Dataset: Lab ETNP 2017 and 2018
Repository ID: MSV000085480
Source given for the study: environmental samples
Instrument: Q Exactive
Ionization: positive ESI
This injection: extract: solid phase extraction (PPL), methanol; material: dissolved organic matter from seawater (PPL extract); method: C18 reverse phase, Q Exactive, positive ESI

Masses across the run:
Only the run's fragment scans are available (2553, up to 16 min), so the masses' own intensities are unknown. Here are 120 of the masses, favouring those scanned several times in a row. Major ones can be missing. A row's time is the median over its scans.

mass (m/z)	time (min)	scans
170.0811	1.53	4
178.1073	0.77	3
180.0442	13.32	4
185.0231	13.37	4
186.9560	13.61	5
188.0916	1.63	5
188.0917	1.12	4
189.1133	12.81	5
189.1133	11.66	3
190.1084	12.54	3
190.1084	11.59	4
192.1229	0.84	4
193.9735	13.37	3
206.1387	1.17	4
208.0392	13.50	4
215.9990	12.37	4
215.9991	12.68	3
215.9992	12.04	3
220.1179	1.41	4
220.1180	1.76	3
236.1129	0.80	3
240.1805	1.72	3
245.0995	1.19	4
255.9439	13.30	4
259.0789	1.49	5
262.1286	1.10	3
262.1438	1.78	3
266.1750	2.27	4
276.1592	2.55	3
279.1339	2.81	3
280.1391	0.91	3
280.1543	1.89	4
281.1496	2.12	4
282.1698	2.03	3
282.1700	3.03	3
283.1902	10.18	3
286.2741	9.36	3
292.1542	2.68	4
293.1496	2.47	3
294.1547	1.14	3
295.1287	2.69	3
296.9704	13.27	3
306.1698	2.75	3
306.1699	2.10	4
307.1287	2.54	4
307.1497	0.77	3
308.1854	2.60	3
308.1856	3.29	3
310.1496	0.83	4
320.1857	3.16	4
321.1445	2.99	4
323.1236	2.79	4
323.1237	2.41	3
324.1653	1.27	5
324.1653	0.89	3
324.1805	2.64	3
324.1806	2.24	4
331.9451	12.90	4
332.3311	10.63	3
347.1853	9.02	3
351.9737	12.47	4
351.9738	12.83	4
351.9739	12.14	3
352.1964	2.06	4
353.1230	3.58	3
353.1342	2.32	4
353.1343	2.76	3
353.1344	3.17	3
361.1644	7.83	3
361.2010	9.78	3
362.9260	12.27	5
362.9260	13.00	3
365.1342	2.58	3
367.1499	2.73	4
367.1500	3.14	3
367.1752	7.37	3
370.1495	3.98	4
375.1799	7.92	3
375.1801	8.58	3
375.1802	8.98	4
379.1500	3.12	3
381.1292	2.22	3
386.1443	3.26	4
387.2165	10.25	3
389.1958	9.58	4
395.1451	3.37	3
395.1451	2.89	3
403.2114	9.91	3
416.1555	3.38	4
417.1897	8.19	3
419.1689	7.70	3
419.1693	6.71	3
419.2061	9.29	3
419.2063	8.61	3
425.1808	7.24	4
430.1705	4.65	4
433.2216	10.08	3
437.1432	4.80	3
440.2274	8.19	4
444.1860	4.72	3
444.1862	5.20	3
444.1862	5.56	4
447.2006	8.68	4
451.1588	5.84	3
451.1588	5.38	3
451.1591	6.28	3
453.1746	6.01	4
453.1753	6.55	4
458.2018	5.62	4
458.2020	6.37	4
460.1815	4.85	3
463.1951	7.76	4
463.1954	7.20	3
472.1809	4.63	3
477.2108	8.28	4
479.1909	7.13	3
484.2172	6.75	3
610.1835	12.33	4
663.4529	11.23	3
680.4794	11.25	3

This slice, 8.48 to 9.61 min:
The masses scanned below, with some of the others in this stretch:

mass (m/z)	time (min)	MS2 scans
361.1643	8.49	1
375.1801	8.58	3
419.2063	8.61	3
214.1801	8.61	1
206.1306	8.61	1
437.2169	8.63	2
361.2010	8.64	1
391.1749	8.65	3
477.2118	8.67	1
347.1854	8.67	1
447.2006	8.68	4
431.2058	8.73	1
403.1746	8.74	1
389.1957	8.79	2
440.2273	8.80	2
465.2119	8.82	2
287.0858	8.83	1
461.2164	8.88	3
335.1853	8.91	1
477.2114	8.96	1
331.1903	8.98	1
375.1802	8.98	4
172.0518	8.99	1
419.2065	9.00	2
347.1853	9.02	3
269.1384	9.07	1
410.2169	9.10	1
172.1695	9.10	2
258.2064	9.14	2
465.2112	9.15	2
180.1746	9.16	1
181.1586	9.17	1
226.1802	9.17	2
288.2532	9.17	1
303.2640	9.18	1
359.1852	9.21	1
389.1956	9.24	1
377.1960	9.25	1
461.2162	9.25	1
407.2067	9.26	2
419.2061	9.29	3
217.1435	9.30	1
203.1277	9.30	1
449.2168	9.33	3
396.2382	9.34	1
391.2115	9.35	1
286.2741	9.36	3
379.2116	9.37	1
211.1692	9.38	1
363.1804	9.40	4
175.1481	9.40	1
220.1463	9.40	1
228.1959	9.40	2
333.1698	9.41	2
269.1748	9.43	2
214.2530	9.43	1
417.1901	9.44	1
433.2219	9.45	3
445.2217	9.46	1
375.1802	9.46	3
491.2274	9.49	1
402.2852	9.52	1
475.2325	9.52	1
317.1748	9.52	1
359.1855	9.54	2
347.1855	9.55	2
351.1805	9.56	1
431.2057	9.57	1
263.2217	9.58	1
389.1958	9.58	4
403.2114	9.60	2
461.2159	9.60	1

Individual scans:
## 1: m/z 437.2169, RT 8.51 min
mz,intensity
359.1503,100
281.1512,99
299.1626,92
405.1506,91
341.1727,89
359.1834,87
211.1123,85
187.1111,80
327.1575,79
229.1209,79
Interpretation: Composition C23H33O8+; not identified further. A better scan would help confirm this.

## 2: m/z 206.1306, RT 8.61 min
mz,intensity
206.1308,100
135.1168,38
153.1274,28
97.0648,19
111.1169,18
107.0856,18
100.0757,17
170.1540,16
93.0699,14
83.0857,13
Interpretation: Best ion formula, uncertain: C10H21ClNO+.
Peak formulas, by exact mass:
  m/z 83.0857 C6H11+
  m/z 93.0699 C7H9+
  m/z 97.0648 C6H9O+
  m/z 100.0757 C5H10NO+
  m/z 107.0856 C8H11+
  m/z 111.1169 C8H15+ (C2H6ClNO lost)
  m/z 170.1540 C10H20NO+ (HCl lost)
  m/z 206.1308 C10H21ClNO+ precursor

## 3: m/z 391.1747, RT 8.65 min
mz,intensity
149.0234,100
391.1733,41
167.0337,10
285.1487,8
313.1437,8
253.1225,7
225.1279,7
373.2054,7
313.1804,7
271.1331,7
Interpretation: Likely formula C21H26O7 ([M+H]+, ion C21H27O7+).
Peak formulas, by exact mass:
  m/z 149.0234 C8H5O3+
  m/z 167.0337 C8H7O4+
  m/z 225.1279 C16H17O+
  m/z 253.1225 C17H17O2+
  m/z 271.1331 C17H19O3+
  m/z 285.1487 C18H21O3+
  m/z 313.1437 C19H21O4+ (C2H6O3 lost)
  m/z 313.1804 C20H25O3+ (CH2O4 lost)
  m/z 391.1733 C21H27O7+ precursor

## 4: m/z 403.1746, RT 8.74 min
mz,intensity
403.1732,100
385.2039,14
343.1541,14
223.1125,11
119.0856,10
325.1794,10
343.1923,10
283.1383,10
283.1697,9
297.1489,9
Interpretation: Composition C22H27O7+; not identified further. Possibly formed in the source.
Peak formulas, by exact mass:
  m/z 119.0856 C9H11+
  m/z 223.1125 C16H15O+
  m/z 283.1697 C19H23O2+
  m/z 297.1489 C19H21O3+
  m/z 325.1794 C21H25O3+ (CH2O4 lost)
  m/z 343.1541 C20H23O5+ (C2H4O2 lost)
  m/z 403.1732 C22H27O7+ precursor

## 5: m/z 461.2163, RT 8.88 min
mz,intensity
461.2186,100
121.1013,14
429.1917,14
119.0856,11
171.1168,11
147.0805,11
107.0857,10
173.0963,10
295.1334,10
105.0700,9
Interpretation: Composition C25H33O8+; not identified further.
Peak formulas, by exact mass:
  m/z 105.0700 C8H9+
  m/z 107.0857 C8H11+
  m/z 119.0856 C9H11+
  m/z 121.1013 C9H13+
  m/z 147.0805 C10H11O+
  m/z 171.1168 C13H15+
  m/z 173.0963 C12H13O+
  m/z 295.1334 C19H19O3+
  m/z 429.1917 C24H29O7+ (CH4O lost)
  m/z 461.2186 C25H33O8+ precursor

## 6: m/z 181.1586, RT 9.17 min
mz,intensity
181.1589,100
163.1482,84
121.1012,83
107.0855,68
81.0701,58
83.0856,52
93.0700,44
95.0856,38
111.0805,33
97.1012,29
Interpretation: Composition C12H21O+; not identified further.
Peak formulas, by exact mass:
  m/z 81.0701 C6H9+
  m/z 83.0856 C6H11+ (C6H10O lost)
  m/z 93.0700 C7H9+ (C5H12O lost)
  m/z 95.0856 C7H11+ (C5H10O lost)
  m/z 97.1012 C7H13+ (C5H8O lost)
  m/z 107.0855 C8H11+ (C4H10O lost)
  m/z 111.0805 C7H11O+ (C5H10 lost)
  m/z 121.1012 C9H13+ (C3H8O lost)
  m/z 163.1482 C12H19+ (H2O lost)
  m/z 181.1589 C12H21O+ precursor

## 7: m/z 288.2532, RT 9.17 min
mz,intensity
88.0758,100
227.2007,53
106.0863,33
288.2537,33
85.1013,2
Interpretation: C16H33NO3, seen as [M+H]+. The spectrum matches Lauryl diethanolamide, CCCCCCCCCCCC(=O)N(CCO)CCO (MSI level 2). Branching and double-bond position are not determined by this spectrum. (Fatty Acyls).
Peak formulas, by exact mass:
  m/z 85.1013 C6H13+
  m/z 88.0758 C4H10NO+
  m/z 106.0863 C4H12NO2+
  m/z 227.2007 C14H27O2+ (C2H7NO lost)
  m/z 288.2537 C16H34NO3+ precursor

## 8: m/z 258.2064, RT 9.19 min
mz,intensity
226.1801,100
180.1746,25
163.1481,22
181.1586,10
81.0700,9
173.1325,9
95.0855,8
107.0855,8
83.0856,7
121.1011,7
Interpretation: Likely formula C14H27NO3 ([M+H]+, ion C14H28NO3+). Class: Fatty Acyls.
Peak formulas, by exact mass:
  m/z 81.0700 C6H9+
  m/z 83.0856 C6H11+
  m/z 95.0855 C7H11+
  m/z 107.0855 C8H11+
  m/z 121.1011 C9H13+
  m/z 163.1481 C12H19+
  m/z 173.1325 C13H17+
  m/z 180.1746 C12H22N+ (C2H6O3 lost)
  m/z 181.1586 C12H21O+ (C2H7NO2 lost)
  m/z 226.1801 C13H24NO2+ (CH4O lost)
Ranked candidates for C14H27NO3 [M+H]+:
  COC(=O)CCCCCCCCCCCC(N)=O (in silico): 0.09
  14-amino-14-oxotetradecanoic acid, NC(=O)CCCCCCCCCCCCC(=O)O (in silico): 0.03
  other: 0.88

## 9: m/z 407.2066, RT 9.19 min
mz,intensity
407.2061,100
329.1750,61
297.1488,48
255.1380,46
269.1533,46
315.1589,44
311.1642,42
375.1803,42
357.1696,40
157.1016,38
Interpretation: Likely formula C22H30O7 ([M+H]+, ion C22H31O7+).
Peak formulas, by exact mass:
  m/z 157.1016 C12H13+
  m/z 255.1380 C17H19O2+
  m/z 269.1533 C18H21O2+
  m/z 297.1488 C19H21O3+
  m/z 311.1642 C20H23O3+
  m/z 315.1589 C19H23O4+ (C3H8O3 lost)
  m/z 329.1750 C20H25O4+ (C2H6O3 lost)
  m/z 357.1696 C21H25O5+
  m/z 375.1803 C21H27O6+ (CH4O lost)
  m/z 407.2061 C22H31O7+ precursor

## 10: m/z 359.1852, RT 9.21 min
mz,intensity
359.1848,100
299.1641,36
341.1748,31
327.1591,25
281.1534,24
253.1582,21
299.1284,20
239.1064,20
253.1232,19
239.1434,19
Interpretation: Composition C21H27O5+; not identified further.
Peak formulas, by exact mass:
  m/z 239.1064 C16H15O2+
  m/z 239.1434 C17H19O+
  m/z 253.1232 C17H17O2+
  m/z 253.1582 C18H21O+
  m/z 281.1534 C19H21O2+ (C2H6O3 lost)
  m/z 299.1284 C18H19O4+ (C3H8O lost)
  m/z 299.1641 C19H23O3+ (C2H4O2 lost)
  m/z 327.1591 C20H23O4+ (CH4O lost)
  m/z 341.1748 C21H25O4+ (H2O lost)
  m/z 359.1848 C21H27O5+ precursor

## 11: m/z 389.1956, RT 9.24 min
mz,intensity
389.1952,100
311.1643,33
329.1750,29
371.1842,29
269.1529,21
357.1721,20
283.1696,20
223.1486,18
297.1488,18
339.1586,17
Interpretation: Comes out with scan 9, and the two masses fit one molecule, C22H30O7, as [M+H]+ there and [M+H-H2O]+ here. So this ion is probably C22H29O6+.
Peak formulas, by exact mass:
  m/z 223.1486 C17H19+
  m/z 269.1529 C18H21O2+
  m/z 283.1696 C19H23O2+
  m/z 297.1488 C19H21O3+ (C3H8O3 lost)
  m/z 311.1643 C20H23O3+ (C2H6O3 lost)
  m/z 329.1750 C20H25O4+ (C2H4O2 lost)
  m/z 339.1586 C21H23O4+
  m/z 371.1842 C22H27O5+ (H2O lost)
  m/z 389.1952 C22H29O6+ precursor

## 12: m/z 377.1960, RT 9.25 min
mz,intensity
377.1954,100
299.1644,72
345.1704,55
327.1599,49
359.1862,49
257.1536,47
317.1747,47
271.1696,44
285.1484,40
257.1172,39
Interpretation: Likely formula C21H28O6 ([M+H]+, ion C21H29O6+).
Peak formulas, by exact mass:
  m/z 257.1172 C16H17O3+
  m/z 257.1536 C17H21O2+
  m/z 271.1696 C18H23O2+
  m/z 285.1484 C18H21O3+ (C3H8O3 lost)
  m/z 299.1644 C19H23O3+ (C2H6O3 lost)
  m/z 317.1747 C19H25O4+ (C2H4O2 lost)
  m/z 327.1599 C20H23O4+
  m/z 345.1704 C20H25O5+ (CH4O lost)
  m/z 359.1862 C21H27O5+ (H2O lost)
  m/z 377.1954 C21H29O6+ precursor

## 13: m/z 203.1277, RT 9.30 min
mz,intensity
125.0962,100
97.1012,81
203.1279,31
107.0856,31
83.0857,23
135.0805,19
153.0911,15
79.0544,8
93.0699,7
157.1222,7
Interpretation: Composition C10H19O4+; not identified further. Possibly formed in the source.
Peak formulas, by exact mass:
  m/z 79.0544 C6H7+
  m/z 83.0857 C6H11+
  m/z 93.0699 C7H9+
  m/z 97.1012 C7H13+
  m/z 107.0856 C8H11+
  m/z 125.0962 C8H13O+ (C2H6O3 lost)
  m/z 135.0805 C9H11O+
  m/z 153.0911 C9H13O2+
  m/z 157.1222 C9H17O2+ (CH2O2 lost)
  m/z 203.1279 C10H19O4+ precursor

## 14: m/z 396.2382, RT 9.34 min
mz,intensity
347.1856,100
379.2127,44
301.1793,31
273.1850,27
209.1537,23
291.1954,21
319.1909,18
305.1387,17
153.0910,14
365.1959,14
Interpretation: Likely formula C21H30O6 ([M+NH4]+, ion C21H34NO6+).
Peak formulas, by exact mass:
  m/z 153.0910 C9H13O2+
  m/z 209.1537 C13H21O2+
  m/z 273.1850 C18H25O2+
  m/z 291.1954 C18H27O3+
  m/z 301.1793 C19H25O3+
  m/z 319.1909 C19H27O4+ (C2H7NO2 lost)
  m/z 347.1856 C20H27O5+
  m/z 365.1959 C20H29O6+ (CH5N lost)
  m/z 379.2127 C21H31O6+ (NH3 lost)

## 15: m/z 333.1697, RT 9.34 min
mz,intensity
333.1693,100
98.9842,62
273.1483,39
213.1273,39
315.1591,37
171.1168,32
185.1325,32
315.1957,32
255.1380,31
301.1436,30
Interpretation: Composition C19H25O5+; not identified further.
Peak formulas, by exact mass:
  m/z 171.1168 C13H15+
  m/z 185.1325 C14H17+
  m/z 213.1273 C15H17O+
  m/z 255.1380 C17H19O2+ (C2H6O3 lost)
  m/z 273.1483 C17H21O3+ (C2H4O2 lost)
  m/z 301.1436 C18H21O4+ (CH4O lost)
  m/z 315.1591 C19H23O4+ (H2O lost)
  m/z 333.1693 C19H25O5+ precursor

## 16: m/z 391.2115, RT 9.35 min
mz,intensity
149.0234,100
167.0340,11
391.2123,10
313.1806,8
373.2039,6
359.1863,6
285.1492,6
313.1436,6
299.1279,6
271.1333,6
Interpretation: Composition C22H31O6+; not identified further.
Peak formulas, by exact mass:
  m/z 149.0234 C8H5O3+
  m/z 167.0340 C8H7O4+
  m/z 271.1333 C17H19O3+
  m/z 285.1492 C18H21O3+
  m/z 313.1436 C19H21O4+
  m/z 313.1806 C20H25O3+ (C2H6O3 lost)
  m/z 359.1863 C21H27O5+ (CH4O lost)
  m/z 391.2123 C22H31O6+ precursor

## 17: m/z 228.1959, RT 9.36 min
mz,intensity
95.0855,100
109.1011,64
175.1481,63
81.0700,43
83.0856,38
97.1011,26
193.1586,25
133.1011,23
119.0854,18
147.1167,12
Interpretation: Composition C13H26NO2+; not identified further. Class: Fatty Acyls.
Peak formulas, by exact mass:
  m/z 81.0700 C6H9+
  m/z 83.0856 C6H11+
  m/z 95.0855 C7H11+
  m/z 97.1011 C7H13+
  m/z 109.1011 C8H13+
  m/z 119.0854 C9H11+
  m/z 133.1011 C10H13+
  m/z 147.1167 C11H15+
  m/z 175.1481 C13H19+ (2 H2O + NH3 lost)
  m/z 193.1586 C13H21O+ (H2O + NH3 lost)

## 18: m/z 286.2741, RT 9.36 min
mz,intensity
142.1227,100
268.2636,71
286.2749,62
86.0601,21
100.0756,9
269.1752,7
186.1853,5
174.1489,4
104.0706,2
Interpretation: Composition C17H36NO2+; not identified further.
Peak formulas, by exact mass:
  m/z 86.0601 C4H8NO+
  m/z 100.0756 C5H10NO+
  m/z 142.1227 C8H16NO+
  m/z 174.1489 C9H20NO2+
  m/z 186.1853 C11H24NO+
  m/z 268.2636 C17H34NO+ (H2O lost)
  m/z 286.2749 C17H36NO2+ precursor

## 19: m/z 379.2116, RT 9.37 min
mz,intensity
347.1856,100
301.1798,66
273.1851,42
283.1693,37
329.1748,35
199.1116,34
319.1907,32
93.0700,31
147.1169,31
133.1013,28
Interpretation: Elutes with scan 14, and the two masses fit one molecule, C21H30O6, as [M+NH4]+ there and [M+H]+ here. That would make the ion C21H31O6+.
Peak formulas, by exact mass:
  m/z 93.0700 C7H9+
  m/z 133.1013 C10H13+
  m/z 147.1169 C11H15+
  m/z 199.1116 C14H15O+
  m/z 273.1851 C18H25O2+
  m/z 283.1693 C19H23O2+
  m/z 301.1798 C19H25O3+ (C2H6O3 lost)
  m/z 319.1907 C19H27O4+ (C2H4O2 lost)
  m/z 329.1748 C20H25O4+
  m/z 347.1856 C20H27O5+ (CH4O lost)

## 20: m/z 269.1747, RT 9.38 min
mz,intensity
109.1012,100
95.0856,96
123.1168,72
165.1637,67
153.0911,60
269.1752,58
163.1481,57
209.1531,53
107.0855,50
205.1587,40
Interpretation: Composition C15H25O4+; not identified further.
Peak formulas, by exact mass:
  m/z 95.0856 C7H11+
  m/z 107.0855 C8H11+
  m/z 109.1012 C8H13+
  m/z 123.1168 C9H15+
  m/z 153.0911 C9H13O2+
  m/z 163.1481 C12H19+
  m/z 165.1637 C12H21+
  m/z 205.1587 C14H21O+ (CH2O2 + H2O lost)
  m/z 209.1531 C13H21O2+ (C2H4O2 lost)
  m/z 269.1752 C15H25O4+ precursor

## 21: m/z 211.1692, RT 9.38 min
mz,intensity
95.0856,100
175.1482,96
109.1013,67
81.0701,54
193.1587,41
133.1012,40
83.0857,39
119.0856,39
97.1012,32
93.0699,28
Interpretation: Likely the lipid FA 13:1;O (C13H24O3, [M+H-H2O]+).
Peak formulas, by exact mass:
  m/z 81.0701 C6H9+
  m/z 83.0857 C6H11+
  m/z 93.0699 C7H9+
  m/z 95.0856 C7H11+
  m/z 97.1012 C7H13+
  m/z 109.1013 C8H13+
  m/z 133.1012 C10H13+
  m/z 175.1482 C13H19+ (2 H2O lost)
  m/z 193.1587 C13H21O+ (H2O lost)

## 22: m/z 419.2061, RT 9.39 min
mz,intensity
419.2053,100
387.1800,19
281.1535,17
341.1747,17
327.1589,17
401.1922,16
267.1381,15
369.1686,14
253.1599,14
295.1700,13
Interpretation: Composition C23H31O7+; not identified further.
Peak formulas, by exact mass:
  m/z 267.1381 C18H19O2+
  m/z 281.1535 C19H21O2+
  m/z 295.1700 C20H23O2+
  m/z 327.1589 C20H23O4+ (C3H8O3 lost)
  m/z 341.1747 C21H25O4+ (C2H6O3 lost)
  m/z 369.1686 C22H25O5+
  m/z 387.1800 C22H27O6+ (CH4O lost)
  m/z 419.2053 C23H31O7+ precursor

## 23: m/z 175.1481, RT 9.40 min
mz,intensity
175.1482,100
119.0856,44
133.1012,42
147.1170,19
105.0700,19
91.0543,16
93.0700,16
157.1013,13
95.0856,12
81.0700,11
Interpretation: Composition C13H19+; not identified further. Possibly formed in the source.
Peak formulas, by exact mass:
  m/z 81.0700 C6H9+ (C7H10 lost)
  m/z 91.0543 C7H7+ (C6H12 lost)
  m/z 93.0700 C7H9+ (C6H10 lost)
  m/z 95.0856 C7H11+ (C6H8 lost)
  m/z 105.0700 C8H9+ (C5H10 lost)
  m/z 119.0856 C9H11+ (C4H8 lost)
  m/z 133.1012 C10H13+ (C3H6 lost)
  m/z 147.1170 C11H15+ (C2H4 lost)
  m/z 175.1482 C13H19+ precursor

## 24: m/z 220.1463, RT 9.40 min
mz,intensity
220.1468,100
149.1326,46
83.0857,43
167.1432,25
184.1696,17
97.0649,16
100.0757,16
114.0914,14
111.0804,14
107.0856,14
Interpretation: Best ion formula, uncertain: C11H23ClNO+.
Peak formulas, by exact mass:
  m/z 83.0857 C6H11+
  m/z 97.0649 C6H9O+
  m/z 100.0757 C5H10NO+
  m/z 107.0856 C8H11+
  m/z 111.0804 C7H11O+
  m/z 114.0914 C6H12NO+
  m/z 184.1696 C11H22NO+ (HCl lost)
  m/z 220.1468 C11H23ClNO+ precursor

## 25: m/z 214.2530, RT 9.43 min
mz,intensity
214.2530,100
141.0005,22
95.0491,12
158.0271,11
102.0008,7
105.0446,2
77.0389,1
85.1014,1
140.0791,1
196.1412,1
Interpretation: Best ion formula, uncertain: C14H32N+.

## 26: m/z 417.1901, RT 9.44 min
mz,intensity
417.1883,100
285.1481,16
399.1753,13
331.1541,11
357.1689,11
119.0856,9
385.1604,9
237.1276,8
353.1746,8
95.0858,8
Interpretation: Composition C23H29O7+; not identified further.
Peak formulas, by exact mass:
  m/z 95.0858 C7H11+
  m/z 119.0856 C9H11+
  m/z 237.1276 C17H17O+
  m/z 285.1481 C18H21O3+
  m/z 331.1541 C19H23O5+ (C4H6O2 lost)
  m/z 353.1746 C22H25O4+ (CH2O2 + H2O lost)
  m/z 357.1689 C21H25O5+ (C2H4O2 lost)
  m/z 417.1883 C23H29O7+ precursor

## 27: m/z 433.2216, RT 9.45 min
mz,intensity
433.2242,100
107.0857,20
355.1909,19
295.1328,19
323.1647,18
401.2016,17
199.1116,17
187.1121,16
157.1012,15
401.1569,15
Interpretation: Best ion formula, uncertain: C24H33O7+.
Peak formulas, by exact mass:
  m/z 107.0857 C8H11+
  m/z 157.1012 C12H13+
  m/z 187.1121 C13H15O+
  m/z 199.1116 C14H15O+
  m/z 323.1647 C21H23O3+
  m/z 355.1909 C22H27O4+ (C2H6O3 lost)
  m/z 433.2242 C24H33O7+ precursor

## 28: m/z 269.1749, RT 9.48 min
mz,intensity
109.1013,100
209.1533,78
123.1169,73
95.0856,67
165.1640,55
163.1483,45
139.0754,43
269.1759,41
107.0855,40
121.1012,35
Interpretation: Composition C15H25O4+; not identified further.
Peak formulas, by exact mass:
  m/z 95.0856 C7H11+
  m/z 107.0855 C8H11+
  m/z 109.1013 C8H13+
  m/z 121.1012 C9H13+
  m/z 123.1169 C9H15+
  m/z 139.0754 C8H11O2+
  m/z 163.1483 C12H19+
  m/z 165.1640 C12H21+
  m/z 209.1533 C13H21O2+ (C2H4O2 lost)
  m/z 269.1759 C15H25O4+ precursor

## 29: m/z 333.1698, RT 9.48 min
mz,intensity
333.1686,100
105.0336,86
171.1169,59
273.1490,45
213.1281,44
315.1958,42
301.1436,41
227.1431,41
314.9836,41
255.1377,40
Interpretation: Composition C19H25O5+; not identified further.
Peak formulas, by exact mass:
  m/z 105.0336 C7H5O+
  m/z 171.1169 C13H15+
  m/z 213.1281 C15H17O+
  m/z 227.1431 C16H19O+
  m/z 255.1377 C17H19O2+ (C2H6O3 lost)
  m/z 273.1490 C17H21O3+ (C2H4O2 lost)
  m/z 301.1436 C18H21O4+ (CH4O lost)
  m/z 333.1686 C19H25O5+ precursor

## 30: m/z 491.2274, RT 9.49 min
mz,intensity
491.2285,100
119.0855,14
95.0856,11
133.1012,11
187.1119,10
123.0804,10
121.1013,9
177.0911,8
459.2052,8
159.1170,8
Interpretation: Best ion formula, uncertain: C26H35O9+.
Peak formulas, by exact mass:
  m/z 95.0856 C7H11+
  m/z 119.0855 C9H11+
  m/z 121.1013 C9H13+
  m/z 123.0804 C8H11O+
  m/z 133.1012 C10H13+
  m/z 159.1170 C12H15+
  m/z 177.0911 C11H13O2+
  m/z 187.1119 C13H15O+
  m/z 491.2285 C26H35O9+ precursor
Ranked candidates for C26H34O9 [M+H]+:
  4-Ketoretinoic acid glucuronide, CC(C=CC1=C(C)C(=O)CCC1(C)C)=CC=CC(C)=CC(=O)OC1OC(C(=O)O)C(O)C(O)C1O: 0.13
  other: 0.87

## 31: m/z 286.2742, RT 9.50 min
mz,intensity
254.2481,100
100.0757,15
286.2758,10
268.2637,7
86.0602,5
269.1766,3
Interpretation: Likely formula C17H35NO2 ([M+H]+, ion C17H36NO2+).
Peak formulas, by exact mass:
  m/z 86.0602 C4H8NO+
  m/z 100.0757 C5H10NO+
  m/z 254.2481 C16H32NO+ (CH4O lost)
  m/z 268.2637 C17H34NO+ (H2O lost)
  m/z 286.2758 C17H36NO2+ precursor

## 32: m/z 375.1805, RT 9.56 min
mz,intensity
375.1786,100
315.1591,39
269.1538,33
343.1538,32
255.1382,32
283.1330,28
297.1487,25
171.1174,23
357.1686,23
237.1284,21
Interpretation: Composition C21H27O6+; not identified further.
Peak formulas, by exact mass:
  m/z 171.1174 C13H15+
  m/z 255.1382 C17H19O2+
  m/z 269.1538 C18H21O2+
  m/z 283.1330 C18H19O3+ (C3H8O3 lost)
  m/z 297.1487 C19H21O3+ (C2H6O3 lost)
  m/z 315.1591 C19H23O4+ (C2H4O2 lost)
  m/z 343.1538 C20H23O5+ (CH4O lost)
  m/z 357.1686 C21H25O5+ (H2O lost)
  m/z 375.1786 C21H27O6+ precursor

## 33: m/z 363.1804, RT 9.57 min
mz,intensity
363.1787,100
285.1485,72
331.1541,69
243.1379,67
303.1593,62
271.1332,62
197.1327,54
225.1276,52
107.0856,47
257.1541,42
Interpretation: Likely formula C20H26O6 ([M+H]+, ion C20H27O6+).
Peak formulas, by exact mass:
  m/z 107.0856 C8H11+
  m/z 197.1327 C15H17+
  m/z 225.1276 C16H17O+
  m/z 243.1379 C16H19O2+
  m/z 257.1541 C17H21O2+
  m/z 271.1332 C17H19O3+ (C3H8O3 lost)
  m/z 285.1485 C18H21O3+ (C2H6O3 lost)
  m/z 303.1593 C18H23O4+ (C2H4O2 lost)
  m/z 331.1541 C19H23O5+ (CH4O lost)
  m/z 363.1787 C20H27O6+ precursor

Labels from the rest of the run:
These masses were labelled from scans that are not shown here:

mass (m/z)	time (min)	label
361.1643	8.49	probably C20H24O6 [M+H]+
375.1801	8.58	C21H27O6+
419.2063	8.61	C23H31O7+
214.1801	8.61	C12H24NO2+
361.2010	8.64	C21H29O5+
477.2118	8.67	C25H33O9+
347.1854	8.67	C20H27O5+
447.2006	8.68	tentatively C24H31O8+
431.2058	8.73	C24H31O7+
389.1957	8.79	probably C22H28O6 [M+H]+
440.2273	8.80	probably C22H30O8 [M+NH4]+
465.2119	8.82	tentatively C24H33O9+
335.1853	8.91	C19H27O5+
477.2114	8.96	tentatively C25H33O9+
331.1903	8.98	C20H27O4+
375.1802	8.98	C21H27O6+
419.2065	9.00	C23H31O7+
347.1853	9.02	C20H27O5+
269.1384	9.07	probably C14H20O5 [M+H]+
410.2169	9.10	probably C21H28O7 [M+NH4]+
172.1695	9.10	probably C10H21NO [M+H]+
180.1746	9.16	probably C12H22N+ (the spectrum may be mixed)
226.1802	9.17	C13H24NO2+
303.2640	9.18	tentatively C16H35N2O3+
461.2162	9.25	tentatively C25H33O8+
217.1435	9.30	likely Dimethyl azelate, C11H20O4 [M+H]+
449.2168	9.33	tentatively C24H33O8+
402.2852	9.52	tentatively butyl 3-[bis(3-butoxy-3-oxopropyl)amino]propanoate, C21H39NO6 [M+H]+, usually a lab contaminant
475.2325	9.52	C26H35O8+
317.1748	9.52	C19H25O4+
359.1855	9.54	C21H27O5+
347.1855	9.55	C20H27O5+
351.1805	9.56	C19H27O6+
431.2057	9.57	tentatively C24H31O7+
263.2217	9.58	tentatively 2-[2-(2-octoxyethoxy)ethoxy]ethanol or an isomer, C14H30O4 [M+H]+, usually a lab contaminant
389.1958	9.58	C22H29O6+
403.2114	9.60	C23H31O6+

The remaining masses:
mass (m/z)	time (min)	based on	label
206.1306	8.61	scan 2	tentatively C10H21ClNO+
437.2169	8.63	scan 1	probably C23H33O8+
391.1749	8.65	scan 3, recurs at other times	probably C21H26O7 [M+H]+ (perhaps background, or a peak's tail)
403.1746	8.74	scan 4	probably C22H27O7+
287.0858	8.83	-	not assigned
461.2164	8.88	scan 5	C25H33O8+
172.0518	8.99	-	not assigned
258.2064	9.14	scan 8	probably C14H27NO3 [M+H]+
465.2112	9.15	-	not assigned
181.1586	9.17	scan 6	C12H21O+
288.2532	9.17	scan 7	putatively Lauryl diethanolamide or an isomer, C16H33NO3 [M+H]+, usually a lab contaminant
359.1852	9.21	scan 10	C21H27O5+
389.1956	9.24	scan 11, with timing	probably [M+H-H2O]+ of the molecule that gives 407.2067 (C22H30O7)
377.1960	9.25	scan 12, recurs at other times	probably C21H28O6 [M+H]+ (perhaps background, or a peak's tail)
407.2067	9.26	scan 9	probably C22H30O7 [M+H]+
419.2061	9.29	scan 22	C23H31O7+
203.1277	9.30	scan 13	C10H19O4+
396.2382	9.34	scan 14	probably C21H30O6 [M+NH4]+
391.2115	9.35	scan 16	C22H31O6+
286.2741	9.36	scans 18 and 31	probably C17H35NO2 [M+H]+
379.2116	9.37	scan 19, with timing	probably [M+H]+ of the molecule that gives 396.2382 (C21H30O6)
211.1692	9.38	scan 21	likely FA 13:1;O, C13H24O3 [M+H-H2O]+
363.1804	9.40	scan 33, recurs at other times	probably C20H26O6 [M+H]+ (perhaps background, or a peak's tail)
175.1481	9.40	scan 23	C13H19+
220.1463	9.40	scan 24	tentatively C11H23ClNO+
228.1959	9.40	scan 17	C13H26NO2+
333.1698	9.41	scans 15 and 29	C19H25O5+
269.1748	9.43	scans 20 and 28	C15H25O4+
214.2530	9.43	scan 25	tentatively C14H32N+
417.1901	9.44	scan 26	C23H29O7+
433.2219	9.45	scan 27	tentatively C24H33O7+
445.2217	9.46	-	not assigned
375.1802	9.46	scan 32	C21H27O6+
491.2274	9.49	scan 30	tentatively C26H35O9+
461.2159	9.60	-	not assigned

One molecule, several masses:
- At 9.26 min, 2 masses probably come from one molecule, C22H30O7: 407.2067 [M+H]+ and 389.1956 [M+H-H2O]+.
- At 9.34 min, 2 masses probably come from one molecule, C21H30O6: 396.2382 [M+NH4]+ and 379.2116 [M+H]+.